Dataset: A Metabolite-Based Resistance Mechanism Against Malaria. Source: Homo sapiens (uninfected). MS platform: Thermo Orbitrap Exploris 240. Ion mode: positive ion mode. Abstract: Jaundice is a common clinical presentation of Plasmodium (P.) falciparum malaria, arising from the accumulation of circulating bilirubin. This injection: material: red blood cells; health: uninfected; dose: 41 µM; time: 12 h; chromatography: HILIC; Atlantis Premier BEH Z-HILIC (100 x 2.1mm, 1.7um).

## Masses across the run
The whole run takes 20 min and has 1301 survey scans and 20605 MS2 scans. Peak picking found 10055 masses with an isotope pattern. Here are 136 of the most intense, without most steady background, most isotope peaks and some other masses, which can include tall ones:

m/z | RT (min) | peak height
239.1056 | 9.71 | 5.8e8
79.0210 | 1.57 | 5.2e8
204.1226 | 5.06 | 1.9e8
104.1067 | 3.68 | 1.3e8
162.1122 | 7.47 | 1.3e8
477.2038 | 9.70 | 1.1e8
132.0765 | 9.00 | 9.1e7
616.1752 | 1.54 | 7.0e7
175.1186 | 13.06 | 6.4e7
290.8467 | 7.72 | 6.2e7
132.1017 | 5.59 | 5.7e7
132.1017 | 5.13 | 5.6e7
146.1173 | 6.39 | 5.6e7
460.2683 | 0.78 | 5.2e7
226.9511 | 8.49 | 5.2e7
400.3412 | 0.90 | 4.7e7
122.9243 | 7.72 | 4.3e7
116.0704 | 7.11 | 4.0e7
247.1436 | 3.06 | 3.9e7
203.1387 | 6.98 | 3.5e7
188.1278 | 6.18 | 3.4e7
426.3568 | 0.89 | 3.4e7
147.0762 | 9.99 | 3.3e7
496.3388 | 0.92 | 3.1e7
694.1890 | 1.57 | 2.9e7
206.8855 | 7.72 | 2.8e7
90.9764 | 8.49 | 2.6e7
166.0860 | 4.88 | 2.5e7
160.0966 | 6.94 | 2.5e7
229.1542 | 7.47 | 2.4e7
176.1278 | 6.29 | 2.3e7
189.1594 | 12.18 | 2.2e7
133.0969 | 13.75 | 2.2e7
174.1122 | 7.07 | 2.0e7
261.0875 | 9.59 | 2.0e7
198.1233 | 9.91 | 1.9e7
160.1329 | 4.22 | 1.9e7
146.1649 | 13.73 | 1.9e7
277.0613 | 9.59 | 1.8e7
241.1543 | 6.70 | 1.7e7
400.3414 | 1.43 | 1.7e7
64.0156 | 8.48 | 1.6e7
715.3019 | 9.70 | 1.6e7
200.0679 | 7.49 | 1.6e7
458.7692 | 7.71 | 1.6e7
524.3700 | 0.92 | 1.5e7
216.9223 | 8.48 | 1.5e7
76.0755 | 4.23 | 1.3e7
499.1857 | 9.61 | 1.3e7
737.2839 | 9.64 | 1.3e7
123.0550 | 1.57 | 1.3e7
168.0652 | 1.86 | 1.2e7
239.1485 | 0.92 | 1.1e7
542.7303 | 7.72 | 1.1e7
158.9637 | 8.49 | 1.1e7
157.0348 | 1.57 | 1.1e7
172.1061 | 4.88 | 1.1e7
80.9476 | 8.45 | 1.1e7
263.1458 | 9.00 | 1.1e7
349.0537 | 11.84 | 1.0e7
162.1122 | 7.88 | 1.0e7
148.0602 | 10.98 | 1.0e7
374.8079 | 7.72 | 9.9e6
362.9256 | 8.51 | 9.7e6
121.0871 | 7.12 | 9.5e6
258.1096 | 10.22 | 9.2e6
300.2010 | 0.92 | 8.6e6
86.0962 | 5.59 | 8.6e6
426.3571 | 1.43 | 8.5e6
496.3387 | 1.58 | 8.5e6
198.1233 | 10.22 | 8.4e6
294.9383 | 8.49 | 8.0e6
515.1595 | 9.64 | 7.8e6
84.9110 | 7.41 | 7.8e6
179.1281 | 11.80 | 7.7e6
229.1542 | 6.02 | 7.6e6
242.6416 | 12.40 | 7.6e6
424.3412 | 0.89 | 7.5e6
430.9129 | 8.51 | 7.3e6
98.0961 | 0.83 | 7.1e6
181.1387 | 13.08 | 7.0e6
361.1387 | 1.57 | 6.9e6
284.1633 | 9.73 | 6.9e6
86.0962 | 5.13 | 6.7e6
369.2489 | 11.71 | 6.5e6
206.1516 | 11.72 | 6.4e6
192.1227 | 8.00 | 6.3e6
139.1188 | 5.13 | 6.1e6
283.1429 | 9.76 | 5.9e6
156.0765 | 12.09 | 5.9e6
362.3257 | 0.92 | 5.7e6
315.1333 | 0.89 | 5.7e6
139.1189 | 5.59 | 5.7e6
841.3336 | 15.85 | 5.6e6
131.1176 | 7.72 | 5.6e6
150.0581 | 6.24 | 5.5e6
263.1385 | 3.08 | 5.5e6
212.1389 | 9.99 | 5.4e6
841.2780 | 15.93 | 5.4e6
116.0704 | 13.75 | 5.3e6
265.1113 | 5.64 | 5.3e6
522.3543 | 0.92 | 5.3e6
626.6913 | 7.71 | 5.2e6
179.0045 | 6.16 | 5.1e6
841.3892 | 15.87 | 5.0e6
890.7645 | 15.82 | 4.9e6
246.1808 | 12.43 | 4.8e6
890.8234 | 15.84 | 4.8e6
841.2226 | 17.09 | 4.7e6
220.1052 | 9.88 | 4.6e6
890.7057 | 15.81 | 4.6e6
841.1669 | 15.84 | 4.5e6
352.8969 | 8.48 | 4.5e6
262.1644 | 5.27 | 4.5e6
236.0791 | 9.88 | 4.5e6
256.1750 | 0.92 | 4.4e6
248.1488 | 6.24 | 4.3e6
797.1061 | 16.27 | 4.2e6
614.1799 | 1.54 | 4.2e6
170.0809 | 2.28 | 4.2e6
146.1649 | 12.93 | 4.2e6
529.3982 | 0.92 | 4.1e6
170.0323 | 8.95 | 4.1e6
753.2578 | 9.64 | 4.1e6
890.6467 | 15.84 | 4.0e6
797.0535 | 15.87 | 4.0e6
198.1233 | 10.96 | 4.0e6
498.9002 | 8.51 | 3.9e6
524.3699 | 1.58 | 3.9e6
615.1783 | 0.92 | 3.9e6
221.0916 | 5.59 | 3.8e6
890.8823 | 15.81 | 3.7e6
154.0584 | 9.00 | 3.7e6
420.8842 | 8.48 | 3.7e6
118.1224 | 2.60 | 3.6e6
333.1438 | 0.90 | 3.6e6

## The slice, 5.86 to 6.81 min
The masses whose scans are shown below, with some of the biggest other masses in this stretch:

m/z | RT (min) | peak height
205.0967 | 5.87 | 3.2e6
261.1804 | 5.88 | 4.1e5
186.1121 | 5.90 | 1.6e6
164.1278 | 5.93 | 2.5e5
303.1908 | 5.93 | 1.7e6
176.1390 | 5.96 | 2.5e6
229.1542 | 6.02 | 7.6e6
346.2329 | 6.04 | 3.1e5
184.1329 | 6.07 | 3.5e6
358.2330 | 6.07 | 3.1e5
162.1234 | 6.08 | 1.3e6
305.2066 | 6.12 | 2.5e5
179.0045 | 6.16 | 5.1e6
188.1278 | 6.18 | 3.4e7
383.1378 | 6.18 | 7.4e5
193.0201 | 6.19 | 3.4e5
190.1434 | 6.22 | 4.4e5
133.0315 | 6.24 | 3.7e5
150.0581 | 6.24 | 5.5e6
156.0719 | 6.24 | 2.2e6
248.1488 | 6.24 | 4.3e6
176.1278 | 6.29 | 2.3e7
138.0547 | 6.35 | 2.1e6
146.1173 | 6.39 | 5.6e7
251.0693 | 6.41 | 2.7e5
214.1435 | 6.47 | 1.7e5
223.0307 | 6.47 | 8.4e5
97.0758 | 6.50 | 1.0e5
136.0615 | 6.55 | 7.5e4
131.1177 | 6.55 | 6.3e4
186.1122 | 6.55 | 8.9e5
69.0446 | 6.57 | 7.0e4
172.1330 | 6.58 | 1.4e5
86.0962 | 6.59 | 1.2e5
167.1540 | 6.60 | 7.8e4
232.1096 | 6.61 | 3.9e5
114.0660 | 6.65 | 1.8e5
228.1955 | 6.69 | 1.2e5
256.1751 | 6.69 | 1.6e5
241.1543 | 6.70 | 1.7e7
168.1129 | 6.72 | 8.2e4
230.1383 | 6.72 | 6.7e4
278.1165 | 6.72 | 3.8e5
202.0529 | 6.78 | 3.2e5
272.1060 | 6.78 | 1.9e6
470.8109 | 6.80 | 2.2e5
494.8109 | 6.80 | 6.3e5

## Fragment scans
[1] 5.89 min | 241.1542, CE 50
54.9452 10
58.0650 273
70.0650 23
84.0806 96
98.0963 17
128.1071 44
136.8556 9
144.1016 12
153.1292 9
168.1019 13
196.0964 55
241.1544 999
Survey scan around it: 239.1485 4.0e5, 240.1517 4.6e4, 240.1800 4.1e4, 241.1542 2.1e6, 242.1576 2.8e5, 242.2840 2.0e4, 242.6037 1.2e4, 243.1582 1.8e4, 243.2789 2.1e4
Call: The ion is C12H21N2O3+. Confidence 1.00. Class: Carboxylic acids and derivatives.

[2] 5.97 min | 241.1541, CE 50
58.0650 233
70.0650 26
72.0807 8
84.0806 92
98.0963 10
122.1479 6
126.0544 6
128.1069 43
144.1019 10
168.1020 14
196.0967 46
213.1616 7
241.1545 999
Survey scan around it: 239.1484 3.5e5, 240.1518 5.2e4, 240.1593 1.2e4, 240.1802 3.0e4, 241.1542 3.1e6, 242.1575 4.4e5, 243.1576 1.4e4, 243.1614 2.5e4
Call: Assigned ions: 196.0967 C10H14NO3+, 168.1020 C9H14NO2+, 128.1069 C7H14NO+, 84.0806 C5H10N+, 70.0650 C4H8N+, 58.0650 C3H8N+. The ion is C12H21N2O3+. Confidence 1.00. Class: Carboxylic acids and derivatives.

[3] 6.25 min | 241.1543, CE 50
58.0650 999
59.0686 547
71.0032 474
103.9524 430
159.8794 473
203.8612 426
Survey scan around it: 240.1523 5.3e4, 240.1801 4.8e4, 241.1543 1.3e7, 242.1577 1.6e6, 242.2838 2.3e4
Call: Best ion formula, uncertain: C12H21N2O3+. Much of the strong signal is not assigned to this ion.

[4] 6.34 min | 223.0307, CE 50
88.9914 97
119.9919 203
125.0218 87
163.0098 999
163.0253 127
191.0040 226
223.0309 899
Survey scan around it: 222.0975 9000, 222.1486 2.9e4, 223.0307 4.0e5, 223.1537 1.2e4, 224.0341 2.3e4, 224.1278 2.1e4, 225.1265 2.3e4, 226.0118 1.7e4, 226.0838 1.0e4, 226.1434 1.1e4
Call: Losses from the precursor: CH4O to 191.0040, C2H4O2 to 163.0098. Formula: undetermined. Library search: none.

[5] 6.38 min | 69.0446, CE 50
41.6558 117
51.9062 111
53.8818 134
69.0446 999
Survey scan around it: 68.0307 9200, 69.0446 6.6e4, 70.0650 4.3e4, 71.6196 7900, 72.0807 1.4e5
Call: Best ion formula, uncertain: C3H5N2+. Possibly formed in the source.

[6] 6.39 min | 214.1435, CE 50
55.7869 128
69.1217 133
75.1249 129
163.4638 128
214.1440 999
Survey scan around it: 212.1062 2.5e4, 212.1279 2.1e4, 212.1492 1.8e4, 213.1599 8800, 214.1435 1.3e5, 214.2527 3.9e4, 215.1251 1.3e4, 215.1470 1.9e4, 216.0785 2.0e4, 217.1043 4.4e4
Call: The ion is C11H20NO3+. A better scan would help confirm this.

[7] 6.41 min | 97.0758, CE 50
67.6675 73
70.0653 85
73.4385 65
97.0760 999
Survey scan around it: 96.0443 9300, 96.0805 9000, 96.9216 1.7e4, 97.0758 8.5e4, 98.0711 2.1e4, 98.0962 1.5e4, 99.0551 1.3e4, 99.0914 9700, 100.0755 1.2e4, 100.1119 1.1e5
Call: Losses from the precursor: HCN to 70.0653. The ion is C5H9N2+. A better scan would help confirm this.

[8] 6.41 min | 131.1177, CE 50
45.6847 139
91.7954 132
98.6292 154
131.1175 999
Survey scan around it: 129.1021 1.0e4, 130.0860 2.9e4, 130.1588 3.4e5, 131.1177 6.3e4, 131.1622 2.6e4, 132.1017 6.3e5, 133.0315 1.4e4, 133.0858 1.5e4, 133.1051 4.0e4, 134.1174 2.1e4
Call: The ion is C6H15N2O+. A better scan would help confirm this.

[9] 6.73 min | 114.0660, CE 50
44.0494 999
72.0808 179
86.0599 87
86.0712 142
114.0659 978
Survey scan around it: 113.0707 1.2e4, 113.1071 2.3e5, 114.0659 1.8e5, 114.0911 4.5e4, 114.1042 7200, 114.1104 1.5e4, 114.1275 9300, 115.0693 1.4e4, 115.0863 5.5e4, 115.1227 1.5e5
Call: Losses from the precursor: CO to 86.0712. Likely Creatinine, CN1CC(=O)NC1=N (C4H7N3O, [M+H]+). Confidence 0.87. Class: Carboxylic acids and derivatives.
Chance of each structure for C4H7N3O [M+H]+: 0.87 Creatinine, CN1CC(=O)NC1=N; 0.13 none of these

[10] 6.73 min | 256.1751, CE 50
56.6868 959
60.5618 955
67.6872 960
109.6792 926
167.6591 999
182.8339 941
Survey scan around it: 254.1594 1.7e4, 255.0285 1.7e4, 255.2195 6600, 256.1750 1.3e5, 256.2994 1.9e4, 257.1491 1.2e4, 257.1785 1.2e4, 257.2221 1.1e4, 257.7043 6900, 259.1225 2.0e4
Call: The ion is C10H26NO6+. This ion alone may not settle the call. Much of the strong signal is not assigned to this ion.

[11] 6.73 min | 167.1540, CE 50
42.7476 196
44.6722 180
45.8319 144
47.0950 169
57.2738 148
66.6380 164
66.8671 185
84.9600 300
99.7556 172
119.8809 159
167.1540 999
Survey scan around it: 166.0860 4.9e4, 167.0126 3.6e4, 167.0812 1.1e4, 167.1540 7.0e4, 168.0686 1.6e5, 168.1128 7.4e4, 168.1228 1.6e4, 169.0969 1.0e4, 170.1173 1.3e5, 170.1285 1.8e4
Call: Best ion formula, uncertain: C10H19N2+. This ion alone may not settle the call. Much of the strong signal is not assigned to this ion.

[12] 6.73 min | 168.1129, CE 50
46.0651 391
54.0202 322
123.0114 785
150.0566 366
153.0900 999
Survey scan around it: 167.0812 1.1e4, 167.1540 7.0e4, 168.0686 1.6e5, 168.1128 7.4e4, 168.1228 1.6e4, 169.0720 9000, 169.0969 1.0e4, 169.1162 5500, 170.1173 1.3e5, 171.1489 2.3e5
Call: Likely formula C8H13N3O ([M+H]+, ion C8H14N3O+). Confidence 0.70. The spectrum may be mixed.
Chance of each structure for C8H13N3O [M+H]+: 0.23 Pirimicarb-desamido, Cc1nc(N(C)C)nc(O)c1C; 0.05 2-(dimethylamino)-4,6-dimethylpyrimidin-5-ol, Cc1nc(N(C)C)nc(C)c1O; 0.72 none of these

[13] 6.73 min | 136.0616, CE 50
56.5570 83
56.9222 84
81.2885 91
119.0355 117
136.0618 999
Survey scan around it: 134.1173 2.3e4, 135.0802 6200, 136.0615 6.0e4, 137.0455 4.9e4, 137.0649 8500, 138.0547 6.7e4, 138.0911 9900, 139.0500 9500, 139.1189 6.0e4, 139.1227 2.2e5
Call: Losses from the precursor: NH3 to 119.0355. The ion is C5H6N5+. A better scan would help confirm this.

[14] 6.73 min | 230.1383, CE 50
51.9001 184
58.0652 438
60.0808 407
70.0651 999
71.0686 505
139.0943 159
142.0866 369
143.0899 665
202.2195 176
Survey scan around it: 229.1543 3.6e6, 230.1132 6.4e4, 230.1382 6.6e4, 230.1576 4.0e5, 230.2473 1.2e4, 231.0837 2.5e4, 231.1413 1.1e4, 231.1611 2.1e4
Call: Best ion formula, uncertain: C11H20NO4+. A better scan would help confirm this. Confidence 0.78. The spectrum may be mixed.

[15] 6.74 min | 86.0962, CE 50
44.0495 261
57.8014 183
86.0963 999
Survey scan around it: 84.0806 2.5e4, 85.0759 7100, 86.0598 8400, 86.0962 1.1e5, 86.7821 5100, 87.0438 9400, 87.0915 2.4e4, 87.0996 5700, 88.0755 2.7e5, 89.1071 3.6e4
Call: Losses from the precursor: C3H6 to 44.0495. The ion is C5H12N+. A better scan would help confirm this. Confidence 0.98.
Chance of each structure for C5H11N [M+H]+: 0.31 Piperidine, C1CCNCC1; 0.69 none of these

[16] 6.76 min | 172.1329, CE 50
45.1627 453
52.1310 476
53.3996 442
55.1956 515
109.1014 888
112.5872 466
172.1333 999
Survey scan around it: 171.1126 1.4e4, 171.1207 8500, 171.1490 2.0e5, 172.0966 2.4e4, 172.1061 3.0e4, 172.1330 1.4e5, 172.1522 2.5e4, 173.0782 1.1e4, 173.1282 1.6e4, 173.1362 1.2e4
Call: The ion is C9H18NO2+. A better scan would help confirm this. Much of the strong signal is not assigned to this ion.

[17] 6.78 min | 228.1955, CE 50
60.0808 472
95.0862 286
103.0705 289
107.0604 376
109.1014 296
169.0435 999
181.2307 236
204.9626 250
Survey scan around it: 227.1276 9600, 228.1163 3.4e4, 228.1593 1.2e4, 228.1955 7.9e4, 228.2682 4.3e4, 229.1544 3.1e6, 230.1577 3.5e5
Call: Fragment formulas: 109.1014 C8H13+, 95.0862 C7H11+, 60.0808 C3H10N+. Best ion formula, uncertain: C13H26NO2+. The spectrum may be mixed.

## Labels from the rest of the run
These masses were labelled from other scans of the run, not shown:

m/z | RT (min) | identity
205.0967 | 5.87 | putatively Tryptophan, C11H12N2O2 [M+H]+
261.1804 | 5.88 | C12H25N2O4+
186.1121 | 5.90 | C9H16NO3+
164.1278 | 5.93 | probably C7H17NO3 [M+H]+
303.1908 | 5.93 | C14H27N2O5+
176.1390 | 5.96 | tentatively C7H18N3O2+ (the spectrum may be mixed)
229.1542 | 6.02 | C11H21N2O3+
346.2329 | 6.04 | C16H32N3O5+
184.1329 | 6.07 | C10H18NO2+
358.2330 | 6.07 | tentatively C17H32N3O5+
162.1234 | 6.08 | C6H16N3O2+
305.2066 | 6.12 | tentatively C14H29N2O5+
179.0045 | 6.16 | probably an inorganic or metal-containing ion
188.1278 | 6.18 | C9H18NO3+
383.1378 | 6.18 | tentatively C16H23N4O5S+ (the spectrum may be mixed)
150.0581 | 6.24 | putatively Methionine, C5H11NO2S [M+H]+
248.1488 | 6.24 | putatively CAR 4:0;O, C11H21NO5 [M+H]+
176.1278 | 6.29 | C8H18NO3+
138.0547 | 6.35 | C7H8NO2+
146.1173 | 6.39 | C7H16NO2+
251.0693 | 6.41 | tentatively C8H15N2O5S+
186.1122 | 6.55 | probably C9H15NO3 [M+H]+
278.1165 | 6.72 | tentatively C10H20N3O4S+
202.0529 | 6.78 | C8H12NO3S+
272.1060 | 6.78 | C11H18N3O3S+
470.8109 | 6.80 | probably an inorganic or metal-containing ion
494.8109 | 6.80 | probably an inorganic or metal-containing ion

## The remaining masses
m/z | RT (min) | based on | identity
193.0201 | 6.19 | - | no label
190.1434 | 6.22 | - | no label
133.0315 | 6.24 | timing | probably [M+H-NH3]+ of the molecule that gives 150.0581 (putatively Methionine)
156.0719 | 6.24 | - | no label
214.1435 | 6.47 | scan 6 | probably C11H20NO3+
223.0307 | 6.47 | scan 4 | no label
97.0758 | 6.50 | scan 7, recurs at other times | probably C5H9N2+ (perhaps background, or a peak's tail)
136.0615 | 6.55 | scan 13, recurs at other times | probably C5H6N5+ (perhaps background, or a peak's tail)
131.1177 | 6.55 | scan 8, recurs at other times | probably C6H15N2O+ (perhaps background, or a peak's tail)
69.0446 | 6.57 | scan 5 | tentatively C3H5N2+
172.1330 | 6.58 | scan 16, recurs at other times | probably C9H18NO2+ (the spectrum may be mixed) (perhaps background, or a peak's tail)
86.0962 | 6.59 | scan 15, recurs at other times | probably C5H12N+ (perhaps background, or a peak's tail)
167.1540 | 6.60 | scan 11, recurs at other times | tentatively C10H19N2+ (the spectrum may be mixed) (perhaps background, or a peak's tail)
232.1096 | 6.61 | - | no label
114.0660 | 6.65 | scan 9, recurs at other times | likely Creatinine, C4H7N3O [M+H]+ (perhaps background, or a peak's tail)
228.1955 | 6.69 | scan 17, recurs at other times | tentatively C13H26NO2+ (the spectrum may be mixed) (perhaps background, or a peak's tail)
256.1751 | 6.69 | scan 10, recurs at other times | probably C10H26NO6+ (the spectrum may be mixed) (perhaps background, or a peak's tail)
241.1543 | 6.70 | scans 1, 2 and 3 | C12H21N2O3+
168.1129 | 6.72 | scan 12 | probably C8H13N3O [M+H]+ (the spectrum may be mixed)
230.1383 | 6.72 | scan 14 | tentatively C11H20NO4+ (the spectrum may be mixed)

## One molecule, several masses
- At 6.24 min, 2 masses probably come from one molecule, putatively Methionine (C5H11NO2S): 150.0581 [M+H]+ and 133.0315 [M+H-NH3]+.